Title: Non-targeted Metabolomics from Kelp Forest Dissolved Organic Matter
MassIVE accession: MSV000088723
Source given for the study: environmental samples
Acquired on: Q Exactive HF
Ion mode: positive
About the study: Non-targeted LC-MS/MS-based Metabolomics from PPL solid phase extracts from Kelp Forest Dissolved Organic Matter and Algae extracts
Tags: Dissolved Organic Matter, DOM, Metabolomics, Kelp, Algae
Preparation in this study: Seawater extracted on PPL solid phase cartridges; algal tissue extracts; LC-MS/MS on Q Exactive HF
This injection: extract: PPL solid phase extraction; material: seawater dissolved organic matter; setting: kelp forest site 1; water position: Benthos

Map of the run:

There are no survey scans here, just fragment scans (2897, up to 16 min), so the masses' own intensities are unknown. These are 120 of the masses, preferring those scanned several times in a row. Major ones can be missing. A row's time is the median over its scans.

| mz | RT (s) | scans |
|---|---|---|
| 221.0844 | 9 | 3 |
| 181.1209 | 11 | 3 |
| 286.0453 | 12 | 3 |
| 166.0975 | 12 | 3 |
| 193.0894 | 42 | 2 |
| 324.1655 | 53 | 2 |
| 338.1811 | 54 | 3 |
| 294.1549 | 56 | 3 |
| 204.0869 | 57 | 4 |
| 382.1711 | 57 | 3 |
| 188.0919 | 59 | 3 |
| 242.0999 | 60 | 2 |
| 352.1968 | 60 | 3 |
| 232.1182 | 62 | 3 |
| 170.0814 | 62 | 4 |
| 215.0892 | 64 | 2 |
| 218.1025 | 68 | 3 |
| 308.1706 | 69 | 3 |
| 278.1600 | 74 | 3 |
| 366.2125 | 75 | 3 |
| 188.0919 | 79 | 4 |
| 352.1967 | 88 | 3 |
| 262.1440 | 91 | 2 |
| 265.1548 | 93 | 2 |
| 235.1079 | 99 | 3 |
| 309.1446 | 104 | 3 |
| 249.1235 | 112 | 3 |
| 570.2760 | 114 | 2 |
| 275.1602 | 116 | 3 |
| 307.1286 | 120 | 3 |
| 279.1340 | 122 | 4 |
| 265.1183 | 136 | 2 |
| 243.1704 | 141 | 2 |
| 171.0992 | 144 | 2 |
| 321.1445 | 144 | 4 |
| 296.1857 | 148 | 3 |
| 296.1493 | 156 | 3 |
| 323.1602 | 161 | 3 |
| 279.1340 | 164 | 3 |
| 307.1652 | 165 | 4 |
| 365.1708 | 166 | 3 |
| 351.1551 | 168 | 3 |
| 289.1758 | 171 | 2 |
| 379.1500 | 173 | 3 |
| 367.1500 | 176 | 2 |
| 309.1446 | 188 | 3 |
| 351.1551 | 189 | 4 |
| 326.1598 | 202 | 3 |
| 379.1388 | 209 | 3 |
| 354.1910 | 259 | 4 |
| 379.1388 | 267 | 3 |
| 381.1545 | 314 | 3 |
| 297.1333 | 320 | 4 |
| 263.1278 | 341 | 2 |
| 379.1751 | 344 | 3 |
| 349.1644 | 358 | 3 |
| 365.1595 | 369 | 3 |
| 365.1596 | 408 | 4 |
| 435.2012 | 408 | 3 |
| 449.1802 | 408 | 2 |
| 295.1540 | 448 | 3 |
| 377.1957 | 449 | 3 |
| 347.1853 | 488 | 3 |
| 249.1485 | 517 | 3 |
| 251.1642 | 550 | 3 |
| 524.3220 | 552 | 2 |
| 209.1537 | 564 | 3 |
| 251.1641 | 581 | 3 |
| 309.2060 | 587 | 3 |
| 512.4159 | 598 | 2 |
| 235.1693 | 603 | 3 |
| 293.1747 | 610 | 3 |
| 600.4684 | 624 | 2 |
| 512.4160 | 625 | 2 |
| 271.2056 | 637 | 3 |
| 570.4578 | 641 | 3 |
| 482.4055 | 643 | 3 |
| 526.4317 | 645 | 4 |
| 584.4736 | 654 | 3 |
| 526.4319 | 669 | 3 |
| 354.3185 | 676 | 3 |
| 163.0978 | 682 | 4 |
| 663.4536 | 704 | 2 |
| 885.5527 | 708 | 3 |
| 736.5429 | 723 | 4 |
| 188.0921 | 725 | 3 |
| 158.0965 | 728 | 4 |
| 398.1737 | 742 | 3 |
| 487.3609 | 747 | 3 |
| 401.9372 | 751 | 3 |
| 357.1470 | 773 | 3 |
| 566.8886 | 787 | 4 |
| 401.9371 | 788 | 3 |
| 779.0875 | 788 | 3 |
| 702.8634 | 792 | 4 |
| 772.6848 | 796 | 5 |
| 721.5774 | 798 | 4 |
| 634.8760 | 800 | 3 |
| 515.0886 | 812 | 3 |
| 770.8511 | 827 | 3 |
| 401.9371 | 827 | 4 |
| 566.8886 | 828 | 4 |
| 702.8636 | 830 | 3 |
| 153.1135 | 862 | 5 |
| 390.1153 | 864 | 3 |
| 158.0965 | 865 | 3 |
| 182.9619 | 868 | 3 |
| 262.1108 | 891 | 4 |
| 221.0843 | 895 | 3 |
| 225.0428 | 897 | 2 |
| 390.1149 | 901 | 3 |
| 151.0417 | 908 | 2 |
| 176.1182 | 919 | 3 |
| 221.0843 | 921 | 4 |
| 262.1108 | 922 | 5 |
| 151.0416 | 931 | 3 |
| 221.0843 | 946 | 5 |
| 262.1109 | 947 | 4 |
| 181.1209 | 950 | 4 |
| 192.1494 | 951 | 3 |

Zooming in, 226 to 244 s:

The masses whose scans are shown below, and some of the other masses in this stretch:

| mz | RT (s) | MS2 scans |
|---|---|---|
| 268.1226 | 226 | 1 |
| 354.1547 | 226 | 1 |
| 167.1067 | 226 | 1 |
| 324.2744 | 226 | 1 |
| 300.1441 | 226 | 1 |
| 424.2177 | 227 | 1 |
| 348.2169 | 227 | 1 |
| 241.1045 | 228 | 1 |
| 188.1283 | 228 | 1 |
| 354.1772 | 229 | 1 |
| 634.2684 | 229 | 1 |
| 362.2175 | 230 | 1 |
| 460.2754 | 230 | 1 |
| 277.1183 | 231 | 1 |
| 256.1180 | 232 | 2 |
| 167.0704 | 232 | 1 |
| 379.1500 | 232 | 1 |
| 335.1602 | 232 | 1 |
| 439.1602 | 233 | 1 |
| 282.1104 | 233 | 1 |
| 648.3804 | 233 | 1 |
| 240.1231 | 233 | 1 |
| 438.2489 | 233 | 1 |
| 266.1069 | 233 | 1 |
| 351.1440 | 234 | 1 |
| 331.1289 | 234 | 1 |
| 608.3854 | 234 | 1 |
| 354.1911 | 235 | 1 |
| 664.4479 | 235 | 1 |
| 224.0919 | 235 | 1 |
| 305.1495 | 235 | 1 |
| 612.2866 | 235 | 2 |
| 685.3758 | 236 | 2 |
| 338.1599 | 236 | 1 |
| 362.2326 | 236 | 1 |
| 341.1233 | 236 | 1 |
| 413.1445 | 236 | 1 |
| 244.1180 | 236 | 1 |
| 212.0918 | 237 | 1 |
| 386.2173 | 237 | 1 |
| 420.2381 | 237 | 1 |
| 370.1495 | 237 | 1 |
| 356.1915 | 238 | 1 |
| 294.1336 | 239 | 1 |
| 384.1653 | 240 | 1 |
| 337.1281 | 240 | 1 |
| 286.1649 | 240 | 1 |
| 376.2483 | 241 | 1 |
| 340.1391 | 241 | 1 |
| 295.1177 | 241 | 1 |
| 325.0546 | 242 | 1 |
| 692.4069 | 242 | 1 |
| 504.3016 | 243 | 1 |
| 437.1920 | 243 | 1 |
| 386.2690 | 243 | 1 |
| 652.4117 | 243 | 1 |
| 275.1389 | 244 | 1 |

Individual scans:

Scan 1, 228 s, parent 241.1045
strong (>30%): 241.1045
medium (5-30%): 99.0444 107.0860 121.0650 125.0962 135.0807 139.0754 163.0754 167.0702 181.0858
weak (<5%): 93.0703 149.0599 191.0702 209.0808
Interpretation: C10H18NaO5+; most likely C10H18O5 as [M+Na]+. No structure assigned. Another ion of the same compound would help confirm this.
Annotated peaks: 93.0703 = C7H9+; 99.0444 = C5H7O2+ (C5H11NaO3 lost); 107.0860 = C8H11+; 121.0650 = C8H9O+; 125.0962 = C8H13O+ (C2H5NaO4 lost); 135.0807 = C9H11O+; 139.0754 = C8H11O2+; 149.0599 = C9H9O2+; 163.0754 = C10H11O2+; 167.0702 = C9H11O3+; 181.0858 = C10H13O3+; 241.1045 = precursor

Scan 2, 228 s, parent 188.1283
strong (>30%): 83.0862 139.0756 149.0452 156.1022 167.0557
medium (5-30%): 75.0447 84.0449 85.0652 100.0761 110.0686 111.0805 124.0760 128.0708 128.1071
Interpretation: Best ion formula, uncertain: C9H18NO3+.
Annotated peaks: 75.0447 = C3H7O2+ (C6H11NO lost); 83.0862 = C6H11+ (C3H7NO3 lost); 84.0449 = C4H6NO+ (C5H12O2 lost); 85.0652 = C5H9O+ (C4H9NO2 lost); 100.0761 = C5H10NO+ (C4H8O2 lost); 111.0805 = C7H11O+ (C2H7NO2 lost); 124.0760 = C7H10NO+; 128.0708 = C6H10NO2+ (C3H8O lost); 128.1071 = C7H14NO+ (C2H4O2 lost); 139.0756 = C8H11O2+; 156.1022 = C8H14NO2+ (CH4O lost)
Structure candidates for C9H17NO3 [M+H]+, most likely first: 15% methyl 8-amino-8-oxooctanoate, COC(=O)CCCCCCC(N)=O; 4% methyl 7-(methylamino)-7-oxoheptanoate, CNC(=O)CCCCCC(=O)OC; 81% not listed

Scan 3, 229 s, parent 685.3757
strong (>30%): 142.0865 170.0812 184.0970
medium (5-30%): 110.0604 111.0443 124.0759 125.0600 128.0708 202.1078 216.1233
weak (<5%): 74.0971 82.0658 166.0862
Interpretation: Candidate ion formulas, none certain: C30H57N2O15+ 0.19. Small ions: 170.0812 C8H12NO3+, 142.0865 C7H12NO2+, 128.0708 C6H10NO2+, 125.0600 C7H9O2+, 124.0759 C7H10NO+, 111.0443 C6H7O2+, 110.0604 C6H8NO+.

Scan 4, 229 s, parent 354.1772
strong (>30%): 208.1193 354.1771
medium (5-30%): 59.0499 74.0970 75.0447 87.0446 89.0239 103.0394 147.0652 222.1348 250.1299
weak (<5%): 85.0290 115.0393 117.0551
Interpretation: Best ion formula, uncertain: C15H24N5O5+.
Annotated peaks: 59.0499 = C3H7O+; 74.0970 = C4H12N+; 75.0447 = C3H7O2+; 85.0290 = C4H5O2+; 87.0446 = C4H7O2+; 89.0239 = C3H5O3+; 103.0394 = C4H7O3+; 115.0393 = C5H7O3+; 117.0551 = C5H9O3+; 147.0652 = C6H11O4+; 208.1193 = C9H14N5O+ (C6H10O4 lost); 222.1348 = C10H16N5O+ (C5H8O4 lost); 250.1299 = C11H16N5O2+ (C4H8O3 lost); 354.1771 = precursor

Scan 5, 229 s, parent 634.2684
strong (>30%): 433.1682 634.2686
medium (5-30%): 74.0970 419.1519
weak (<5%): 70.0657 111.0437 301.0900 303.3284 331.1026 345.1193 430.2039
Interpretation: C26H45NNaO15+; most likely C26H45NO15 as [M+Na]+. No structure assigned. Another ion of the same compound would help confirm this.
Annotated peaks: 70.0657 = C4H8N+; 74.0970 = C4H12N+; 111.0437 = C6H7O2+; 301.0900 = C11H18NaO8+; 331.1026 = C14H19O9+; 345.1193 = C15H21O9+; 433.1682 = C17H30NaO11+; 634.2686 = precursor

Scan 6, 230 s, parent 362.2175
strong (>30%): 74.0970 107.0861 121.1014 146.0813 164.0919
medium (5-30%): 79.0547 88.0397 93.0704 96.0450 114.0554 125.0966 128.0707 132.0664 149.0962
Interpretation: Best ion formula, uncertain: C17H32NO7+. The call may need more than this one scan.
Annotated peaks: 79.0547 = C6H7+; 93.0704 = C7H9+; 107.0861 = C8H11+; 121.1014 = C9H13+; 125.0966 = C8H13O+; 149.0962 = C10H13O+; 164.0919 = C6H14NO4+ (C11H18O3 lost)

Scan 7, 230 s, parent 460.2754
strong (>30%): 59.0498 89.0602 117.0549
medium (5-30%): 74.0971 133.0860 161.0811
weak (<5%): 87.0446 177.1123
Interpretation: C19H42NO11+; most likely C19H38O11 as [M+NH4]+. No structure assigned. Class: Carboxylic acids and derivatives.
Annotated peaks: 59.0498 = C3H7O+; 87.0446 = C4H7O2+; 89.0602 = C4H9O2+; 117.0549 = C5H9O3+; 133.0860 = C6H13O3+; 161.0811 = C7H13O4+
Structure candidates for C19H38O11 [M+NH4]+, most likely first: 47% COC(=O)COCCOCCOCCOCCOCCOCCOCCOCCO; 10% O=C(O)CCOCCOCCOCCOCCOCCOCCOCCOCCO; 43% not listed

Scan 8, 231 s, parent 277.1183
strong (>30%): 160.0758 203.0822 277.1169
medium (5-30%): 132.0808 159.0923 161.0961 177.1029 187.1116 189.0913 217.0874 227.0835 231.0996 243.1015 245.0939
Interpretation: Composition C14H17N2O4+; not identified further.
Annotated peaks: 132.0808 = C9H10N+ (C5H7NO4 lost); 159.0923 = C10H11N2+ (C4H6O4 lost); 160.0758 = C10H10NO+ (C4H7NO3 lost); 161.0961 = C11H13O+ (C3H4N2O3 lost); 177.1029 = C10H13N2O+ (C4H4O3 lost); 187.1116 = C13H15O+ (CH2N2O3 lost); 189.0913 = C12H13O2+ (C2H4N2O2 lost); 203.0822 = C11H11N2O2+ (C3H6O2 lost); 277.1169 = precursor

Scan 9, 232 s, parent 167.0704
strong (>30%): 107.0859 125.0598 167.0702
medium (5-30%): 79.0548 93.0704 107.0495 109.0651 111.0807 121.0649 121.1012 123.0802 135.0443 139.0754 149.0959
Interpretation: Composition C9H11O3+; not identified further.
Annotated peaks: 79.0548 = C6H7+ (C3H4O3 lost); 93.0704 = C7H9+ (C2H2O3 lost); 107.0495 = C7H7O+ (C2H4O2 lost); 109.0651 = C7H9O+ (C2H2O2 lost); 111.0807 = C7H11O+ (C2O2 lost); 121.0649 = C8H9O+ (CH2O2 lost); 123.0802 = C8H11O+ (CO2 lost); 125.0598 = C7H9O2+ (C2H2O lost); 135.0443 = C8H7O2+ (CH4O lost); 139.0754 = C8H11O2+ (CO lost); 167.0702 = precursor

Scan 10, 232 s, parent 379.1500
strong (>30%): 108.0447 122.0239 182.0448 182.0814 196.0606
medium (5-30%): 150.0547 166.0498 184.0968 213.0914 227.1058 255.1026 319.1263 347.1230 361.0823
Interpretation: C18H23N2O7+; most likely C18H22N2O7 as [M+H]+. No structure assigned.
Annotated peaks: 108.0447 = C6H6NO+; 122.0239 = C6H4NO2+; 150.0547 = C8H8NO2+; 166.0498 = C8H8NO3+; 182.0448 = C8H8NO4+ (C10H15NO3 lost); 182.0814 = C9H12NO3+ (C9H11NO4 lost); 184.0968 = C9H14NO3+ (C9H9NO4 lost); 196.0606 = C9H10NO4+ (C9H13NO3 lost); 213.0914 = C14H13O2+ (C4H10N2O5 lost); 255.1026 = C16H15O3+ (C2H8N2O4 lost)

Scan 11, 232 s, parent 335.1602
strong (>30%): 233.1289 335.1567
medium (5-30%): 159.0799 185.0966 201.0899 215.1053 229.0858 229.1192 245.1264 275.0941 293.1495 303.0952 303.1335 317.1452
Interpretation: Best ion formula, uncertain: C17H23N2O5+.
Annotated peaks: 159.0799 = C11H11O+ (C6H12N2O4 lost); 185.0966 = C13H13O+ (C4H10N2O4 lost); 229.0858 = C14H13O3+ (C3H10N2O2 lost); 229.1192 = C10H17N2O4+ (C7H6O lost); 233.1289 = C13H17N2O2+ (C4H6O3 lost); 293.1495 = C15H21N2O4+ (C2H2O lost)

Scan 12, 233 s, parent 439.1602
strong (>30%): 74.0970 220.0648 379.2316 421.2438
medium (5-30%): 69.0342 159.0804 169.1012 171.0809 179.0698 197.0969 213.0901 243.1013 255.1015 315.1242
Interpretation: Small ions: 169.1012 C13H13+, 159.0804 C11H11O+, 74.0970 C4H12N+.

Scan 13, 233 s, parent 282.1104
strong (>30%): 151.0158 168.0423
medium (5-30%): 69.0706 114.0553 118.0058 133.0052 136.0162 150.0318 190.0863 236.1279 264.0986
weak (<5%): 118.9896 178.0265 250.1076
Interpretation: Reads as calcium adduct ion (CaC8H22N2O6+).

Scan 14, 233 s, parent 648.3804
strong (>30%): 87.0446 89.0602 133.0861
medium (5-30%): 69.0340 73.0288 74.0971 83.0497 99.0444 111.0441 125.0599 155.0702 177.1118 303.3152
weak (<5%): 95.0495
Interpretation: C28H58NO15+; most likely C28H54O15 as [M+NH4]+. No structure assigned.
Annotated peaks: 69.0340 = C4H5O+; 73.0288 = C3H5O2+; 83.0497 = C5H7O+; 87.0446 = C4H7O2+; 89.0602 = C4H9O2+; 95.0495 = C6H7O+; 99.0444 = C5H7O2+; 111.0441 = C6H7O2+; 125.0599 = C7H9O2+; 133.0861 = C6H13O3+; 155.0702 = C8H11O3+; 177.1118 = C8H17O4+
Structure candidates for C28H54O15 [M+NH4]+, most likely first: 14% OCCOCCOCCOCCOCCOCCOC1COC2C(OCCOCCOCCOCCOCCO)COC12 (in silico); 86% not listed

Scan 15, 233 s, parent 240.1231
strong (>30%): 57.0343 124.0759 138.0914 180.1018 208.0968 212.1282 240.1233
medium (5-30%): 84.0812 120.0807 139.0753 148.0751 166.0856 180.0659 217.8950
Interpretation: Composition C12H18NO4+; not identified further.
Annotated peaks: 57.0343 = C3H5O+ (C9H13NO3 lost); 84.0812 = C5H10N+ (C7H8O4 lost); 120.0807 = C8H10N+ (C4H8O4 lost); 124.0759 = C7H10NO+ (C5H8O3 lost); 138.0914 = C8H12NO+ (C4H6O3 lost); 139.0753 = C8H11O2+ (C4H7NO2 lost); 148.0751 = C9H10NO+ (C3H8O3 lost); 180.0659 = C9H10NO3+ (C3H8O lost); 180.1018 = C10H14NO2+ (C2H4O2 lost); 208.0968 = C11H14NO3+ (CH4O lost); 212.1282 = C11H18NO3+ (CO lost); 240.1233 = precursor

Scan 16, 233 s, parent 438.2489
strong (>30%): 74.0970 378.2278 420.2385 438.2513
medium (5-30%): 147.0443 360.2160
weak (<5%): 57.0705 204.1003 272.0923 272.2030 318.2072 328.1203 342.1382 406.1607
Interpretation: Composition C23H36NO7+; not identified further.
Annotated peaks: 57.0705 = C4H9+; 74.0970 = C4H12N+; 147.0443 = C9H7O2+; 318.2072 = C19H28NO3+ (C4H8O4 lost); 378.2278 = C21H32NO5+ (C2H4O2 lost); 420.2385 = C23H34NO6+ (H2O lost); 438.2513 = precursor

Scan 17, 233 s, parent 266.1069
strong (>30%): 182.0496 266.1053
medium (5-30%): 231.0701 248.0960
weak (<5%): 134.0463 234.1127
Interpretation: Likely CSc1nc(NCC=C(C)CO)c2[nH]cnc2n1 (C11H15N5OS, [M+H]+). Class: Imidazopyrimidines.
Annotated peaks: 182.0496 = C6H8N5S+ (piece *Nc1nc(SC)nc2nc[nH]c12); 231.0701 = C11H11N4S+ (H2O + NH3 lost); 248.0960 = C11H14N5S+ (H2O lost); 266.1053 = precursor
Structure candidates for C11H15N5OS [M+H]+, most likely first: 80% CSc1nc(NCC=C(C)CO)c2[nH]cnc2n1; 20% not listed

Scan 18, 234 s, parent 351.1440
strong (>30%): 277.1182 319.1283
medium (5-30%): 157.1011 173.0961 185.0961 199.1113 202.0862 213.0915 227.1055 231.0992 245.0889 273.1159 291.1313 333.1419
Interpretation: C18H23O7+; most likely C18H22O7 as [M+H]+. No structure assigned. Much of the strong signal is not assigned to this ion.

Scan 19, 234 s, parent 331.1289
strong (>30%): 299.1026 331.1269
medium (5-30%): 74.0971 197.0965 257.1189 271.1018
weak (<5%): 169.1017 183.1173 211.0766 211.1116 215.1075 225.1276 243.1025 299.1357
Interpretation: Reads as calcium adduct ion (CaC11H23N4O5+).

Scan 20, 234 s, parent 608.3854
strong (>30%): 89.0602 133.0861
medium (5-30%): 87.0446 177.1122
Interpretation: HO-PEG13-OH, OCCOCCOCCOCCOCCOCCOCCOCCOCCOCCOCCOCCOCCO; C26H54O14, [M+NH4]+. No standard was run. Class: Organooxygen compounds.
Annotated peaks: 87.0446 = C4H7O2+; 89.0602 = C4H9O2+ (piece *CCOCCO); 133.0861 = C6H13O3+ (piece *CCOCCOCCO); 177.1122 = C8H17O4+ (piece *CCOCCOCCOCCO)
Structure candidates for C26H54O14 [M+NH4]+, most likely first: 97% HO-PEG13-OH, OCCOCCOCCOCCOCCOCCOCCOCCOCCOCCOCCOCCOCCO; 3% not listed

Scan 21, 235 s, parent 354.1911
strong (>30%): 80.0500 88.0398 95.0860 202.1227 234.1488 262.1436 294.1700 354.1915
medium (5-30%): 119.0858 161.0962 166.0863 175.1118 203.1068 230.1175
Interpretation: C18H28NO6+; most likely C18H27NO6 as [M+H]+. No structure assigned.
Annotated peaks: 80.0500 = C5H6N+; 88.0398 = C3H6NO2+; 95.0860 = C7H11+; 119.0858 = C9H11+; 161.0962 = C11H13O+ (C7H15NO5 lost); 166.0863 = C9H12NO2+ (C9H16O4 lost); 175.1118 = C12H15O+ (C6H13NO5 lost); 202.1227 = C13H16NO+ (C5H12O5 lost); 203.1068 = C13H15O2+ (C5H13NO4 lost); 234.1488 = C14H20NO2+ (C4H8O4 lost); 262.1436 = C15H20NO3+ (C3H8O3 lost); 294.1700 = C16H24NO4+ (C2H4O2 lost); 354.1915 = precursor
Structure candidates for C18H27NO6 [M+H]+, most likely first: 14% COC(=O)CC1C(C(C)=CC=CC(C)C(=O)OC)CNC1C(=O)OC (in silico); 86% not listed

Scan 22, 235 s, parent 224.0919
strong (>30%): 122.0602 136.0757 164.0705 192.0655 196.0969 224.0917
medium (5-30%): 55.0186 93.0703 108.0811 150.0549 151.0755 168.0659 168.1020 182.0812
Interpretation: Composition C11H14NO4+; not identified further.
Annotated peaks: 55.0186 = C3H3O+ (C8H11NO3 lost); 93.0703 = C7H9+ (C4H5NO4 lost); 108.0811 = C7H10N+ (C4H4O4 lost); 122.0602 = C7H8NO+ (C4H6O3 lost); 136.0757 = C8H10NO+ (C3H4O3 lost); 150.0549 = C8H8NO2+ (C3H6O2 lost); 151.0755 = C9H11O2+ (C2H3NO2 lost); 164.0705 = C9H10NO2+ (C2H4O2 lost); 168.0659 = C8H10NO3+ (C3H4O lost); 168.1020 = C9H14NO2+ (C2O2 lost); 182.0812 = C9H12NO3+ (C2H2O lost); 192.0655 = C10H10NO3+ (CH4O lost); 196.0969 = C10H14NO3+ (CO lost); 224.0917 = precursor

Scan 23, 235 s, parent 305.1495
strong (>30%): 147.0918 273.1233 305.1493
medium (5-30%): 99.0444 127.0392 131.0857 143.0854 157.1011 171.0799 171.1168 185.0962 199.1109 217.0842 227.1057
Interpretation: Best ion formula, uncertain: C16H21N2O4+.
Annotated peaks: 99.0444 = C5H7O2+; 127.0392 = C6H7O3+ (C10H14N2O lost); 131.0857 = C10H11+ (C6H10N2O4 lost); 143.0854 = C11H11+ (C5H10N2O4 lost); 147.0918 = C9H11N2+ (C7H10O4 lost); 157.1011 = C12H13+ (C4H8N2O4 lost); 171.0799 = C12H11O+ (C4H10N2O3 lost); 171.1168 = C13H15+ (C3H6N2O4 lost); 185.0962 = C13H13O+ (C3H8N2O3 lost); 273.1233 = C15H17N2O3+ (CH4O lost); 305.1493 = precursor
Structure candidates for C16H20N2O4 [M+H]+, most likely first: 19% Tomaymycin, CC=C1CC2C(OC)Nc3cc(O)c(OC)cc3C(=O)N2C1; 81% not listed

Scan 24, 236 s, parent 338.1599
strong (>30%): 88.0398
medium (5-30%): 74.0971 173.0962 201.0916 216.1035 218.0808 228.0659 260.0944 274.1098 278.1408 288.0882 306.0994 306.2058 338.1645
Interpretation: Best ion formula, uncertain: C17H24NO6+. Another ion of the same compound would help confirm this.
Annotated peaks: 173.0962 = C12H13O+ (C5H11NO5 lost); 201.0916 = C13H13O2+ (C4H11NO4 lost); 218.0808 = C12H12NO3+ (C5H12O3 lost); 338.1645 = precursor

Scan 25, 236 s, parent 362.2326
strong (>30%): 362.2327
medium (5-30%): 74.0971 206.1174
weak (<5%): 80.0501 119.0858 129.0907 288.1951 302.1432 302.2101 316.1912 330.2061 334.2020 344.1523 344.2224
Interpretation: C21H32NO4+; most likely C21H31NO4 as [M+H]+. No structure assigned.
Annotated peaks: 74.0971 = C4H12N+; 80.0501 = C5H6N+; 119.0858 = C9H11+; 129.0907 = C7H13O2+; 206.1174 = C12H16NO2+ (C9H16O2 lost); 316.1912 = C19H26NO3+ (C2H6O lost); 330.2061 = C20H28NO3+ (CH4O lost); 334.2020 = C19H28NO4+ (C2H4 lost); 344.2224 = C21H30NO3+ (H2O lost); 362.2327 = precursor
Structure candidates for C21H31NO4 [M+H]+, most likely first: 28% Furethidine, CCOC(=O)C1(c2ccccc2)CCN(CCOCC2CCCO2)CC1; 72% not listed

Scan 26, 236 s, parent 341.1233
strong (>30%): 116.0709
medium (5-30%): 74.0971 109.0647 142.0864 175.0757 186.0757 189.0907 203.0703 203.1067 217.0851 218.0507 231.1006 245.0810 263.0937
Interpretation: Best ion formula, uncertain: C16H21O8+.
Annotated peaks: 109.0647 = C7H9O+; 175.0757 = C11H11O2+ (C5H10O6 lost); 189.0907 = C12H13O2+ (C4H8O6 lost); 203.0703 = C12H11O3+ (C4H10O5 lost); 203.1067 = C13H15O2+ (C3H6O6 lost); 245.0810 = C14H13O4+

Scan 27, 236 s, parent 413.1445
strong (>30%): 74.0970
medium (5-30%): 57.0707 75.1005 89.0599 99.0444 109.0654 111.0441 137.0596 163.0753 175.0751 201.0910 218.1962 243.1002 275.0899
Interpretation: Best ion formula, uncertain: C19H25O10+. Much of the strong signal is not assigned to this ion.

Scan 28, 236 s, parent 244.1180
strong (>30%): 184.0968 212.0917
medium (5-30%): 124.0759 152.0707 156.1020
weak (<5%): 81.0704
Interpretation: Composition C11H18NO5+; not identified further.
Annotated peaks: 124.0759 = C7H10NO+ (C4H8O4 lost); 152.0707 = C8H10NO2+ (C3H8O3 lost); 156.1020 = C8H14NO2+ (C3H4O3 lost); 184.0968 = C9H14NO3+ (C2H4O2 lost); 212.0917 = C10H14NO4+ (CH4O lost)

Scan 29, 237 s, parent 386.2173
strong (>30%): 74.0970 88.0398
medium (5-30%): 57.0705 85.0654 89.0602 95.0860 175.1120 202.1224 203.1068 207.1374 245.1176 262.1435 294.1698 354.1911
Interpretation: C19H32NO7+; most likely C19H31NO7 as [M+H]+. No structure assigned.
Annotated peaks: 57.0705 = C4H9+; 74.0970 = C4H12N+; 85.0654 = C5H9O+; 88.0398 = C3H6NO2+; 89.0602 = C4H9O2+; 95.0860 = C7H11+; 175.1120 = C12H15O+; 202.1224 = C13H16NO+; 203.1068 = C13H15O2+; 207.1374 = C13H19O2+ (C6H13NO5 lost); 294.1698 = C16H24NO4+ (C3H8O3 lost); 354.1911 = C18H28NO6+ (CH4O lost)

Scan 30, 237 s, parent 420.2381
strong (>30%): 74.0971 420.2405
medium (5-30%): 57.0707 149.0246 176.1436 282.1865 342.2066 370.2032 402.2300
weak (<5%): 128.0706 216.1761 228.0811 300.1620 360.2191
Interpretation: C23H34NO6+; most likely C23H33NO6 as [M+H]+. No structure assigned.
Annotated peaks: 57.0707 = C4H9+; 74.0971 = C4H12N+; 128.0706 = C6H10NO2+; 149.0246 = C8H5O3+; 176.1436 = C12H18N+; 216.1761 = C15H22N+; 228.0811 = C17H10N+; 282.1865 = C19H24NO+ (C4H10O5 lost); 342.2066 = C21H28NO3+ (C2H6O3 lost); 420.2405 = precursor
Structure candidates for C23H33NO6 [M+H]+, most likely first: 8% CCCCC12C3CC4C5C(C)C(OC)(C6OC(=O)C(C)=C6OC)OC5(O3)C1CCN42; 7% CCCCC12C3CC4C5C(C)C(C(=O)C(OC)=C(C)C(=O)OC)OC5(O3)C1CCN42; 85% not listed

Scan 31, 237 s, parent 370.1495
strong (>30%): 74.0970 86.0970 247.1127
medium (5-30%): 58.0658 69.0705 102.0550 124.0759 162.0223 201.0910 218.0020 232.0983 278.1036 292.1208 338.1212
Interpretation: Best ion formula, uncertain: C17H24NO8+. A better scan would help confirm this.
Annotated peaks: 58.0658 = C3H8N+; 69.0705 = C5H9+; 74.0970 = C4H12N+; 86.0970 = C5H12N+; 102.0550 = C4H8NO2+; 124.0759 = C7H10NO+; 201.0910 = C13H13O2+ (C4H11NO6 lost); 232.0983 = C13H14NO3+ (C4H10O5 lost); 278.1036 = C14H16NO5+ (C3H8O3 lost)

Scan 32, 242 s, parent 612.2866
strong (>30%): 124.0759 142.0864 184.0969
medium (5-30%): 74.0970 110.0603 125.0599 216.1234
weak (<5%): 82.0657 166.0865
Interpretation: Candidate ion formulas, none certain: C26H46NO15+ 0.90. Under C26H46NO15+: peaks explained: 216.1234 C10H18NO4+, 184.0969 C9H14NO3+, 125.0599 C7H9O2+.

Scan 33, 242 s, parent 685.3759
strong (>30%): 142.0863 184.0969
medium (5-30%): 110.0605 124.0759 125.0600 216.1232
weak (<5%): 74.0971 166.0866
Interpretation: Candidate ion formulas, none certain: C30H57N2O15+ 0.11. Small ions: 142.0863 C7H12NO2+, 125.0600 C7H9O2+, 124.0759 C7H10NO+, 110.0605 C6H8NO+.

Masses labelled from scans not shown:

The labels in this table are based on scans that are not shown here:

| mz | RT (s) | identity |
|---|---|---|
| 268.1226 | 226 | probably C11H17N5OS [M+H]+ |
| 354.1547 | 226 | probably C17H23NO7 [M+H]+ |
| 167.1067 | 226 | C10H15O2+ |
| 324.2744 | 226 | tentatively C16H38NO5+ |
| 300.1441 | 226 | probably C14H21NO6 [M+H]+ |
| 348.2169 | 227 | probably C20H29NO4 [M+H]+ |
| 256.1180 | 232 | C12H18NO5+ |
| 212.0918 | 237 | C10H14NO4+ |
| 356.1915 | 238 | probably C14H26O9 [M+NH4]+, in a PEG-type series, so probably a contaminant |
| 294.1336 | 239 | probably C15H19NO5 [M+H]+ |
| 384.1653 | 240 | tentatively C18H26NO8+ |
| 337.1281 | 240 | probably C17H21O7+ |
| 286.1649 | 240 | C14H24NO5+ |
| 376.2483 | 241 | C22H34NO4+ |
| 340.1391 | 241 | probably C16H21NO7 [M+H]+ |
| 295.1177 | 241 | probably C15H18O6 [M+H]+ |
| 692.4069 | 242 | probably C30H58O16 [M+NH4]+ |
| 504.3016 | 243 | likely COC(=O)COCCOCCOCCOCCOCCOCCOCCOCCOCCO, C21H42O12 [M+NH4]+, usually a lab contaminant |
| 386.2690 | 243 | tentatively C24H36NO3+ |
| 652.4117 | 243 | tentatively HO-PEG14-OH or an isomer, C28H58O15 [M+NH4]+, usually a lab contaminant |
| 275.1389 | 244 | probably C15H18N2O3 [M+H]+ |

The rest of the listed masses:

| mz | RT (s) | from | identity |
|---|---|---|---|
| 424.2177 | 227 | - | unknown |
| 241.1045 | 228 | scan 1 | probably C10H18O5 [M+Na]+ |
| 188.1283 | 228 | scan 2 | tentatively C9H18NO3+ |
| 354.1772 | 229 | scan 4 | tentatively C15H24N5O5+ |
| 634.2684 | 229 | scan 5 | probably C26H45NO15 [M+Na]+ |
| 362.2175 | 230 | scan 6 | tentatively C17H32NO7+ |
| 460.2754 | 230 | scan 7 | probably C19H38O11 [M+NH4]+, in a PEG-type series, so probably a contaminant |
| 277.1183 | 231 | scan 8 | C14H17N2O4+ |
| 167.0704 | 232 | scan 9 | C9H11O3+ |
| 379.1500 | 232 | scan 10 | probably C18H22N2O7 [M+H]+ |
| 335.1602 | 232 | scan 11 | tentatively C17H23N2O5+ |
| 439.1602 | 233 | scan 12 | unknown |
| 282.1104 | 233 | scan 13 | probably a calcium adduct ion |
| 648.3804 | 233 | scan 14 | probably C28H54O15 [M+NH4]+ |
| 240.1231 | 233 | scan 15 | C12H18NO4+ |
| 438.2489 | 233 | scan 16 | C23H36NO7+ |
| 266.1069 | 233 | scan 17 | likely CSc1nc(NCC=C(C)CO)c2[nH]cnc2n1, C11H15N5OS [M+H]+ |
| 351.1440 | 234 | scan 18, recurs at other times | probably C18H22O7 [M+H]+ (the spectrum may be mixed) (perhaps background, or a peak's tail) |
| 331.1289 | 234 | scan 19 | probably a calcium adduct ion |
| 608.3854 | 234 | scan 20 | HO-PEG13-OH, C26H54O14 [M+NH4]+, usually a lab contaminant |
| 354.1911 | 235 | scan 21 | probably C18H27NO6 [M+H]+ |
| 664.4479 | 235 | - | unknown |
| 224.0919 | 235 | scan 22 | C11H14NO4+ |
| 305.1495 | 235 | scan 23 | tentatively C16H21N2O4+ |
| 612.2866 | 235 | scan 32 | unknown |
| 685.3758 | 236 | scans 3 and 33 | unknown |
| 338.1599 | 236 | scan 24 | tentatively C17H24NO6+ |
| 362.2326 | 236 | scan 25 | probably C21H31NO4 [M+H]+ |
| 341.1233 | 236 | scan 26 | tentatively C16H21O8+ |
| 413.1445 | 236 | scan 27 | tentatively C19H25O10+ (the spectrum may be mixed) |
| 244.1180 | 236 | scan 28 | C11H18NO5+ |
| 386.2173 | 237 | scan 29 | probably C19H31NO7 [M+H]+ |
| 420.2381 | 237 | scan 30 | probably C23H33NO6 [M+H]+ |
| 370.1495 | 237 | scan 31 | tentatively C17H24NO8+ |
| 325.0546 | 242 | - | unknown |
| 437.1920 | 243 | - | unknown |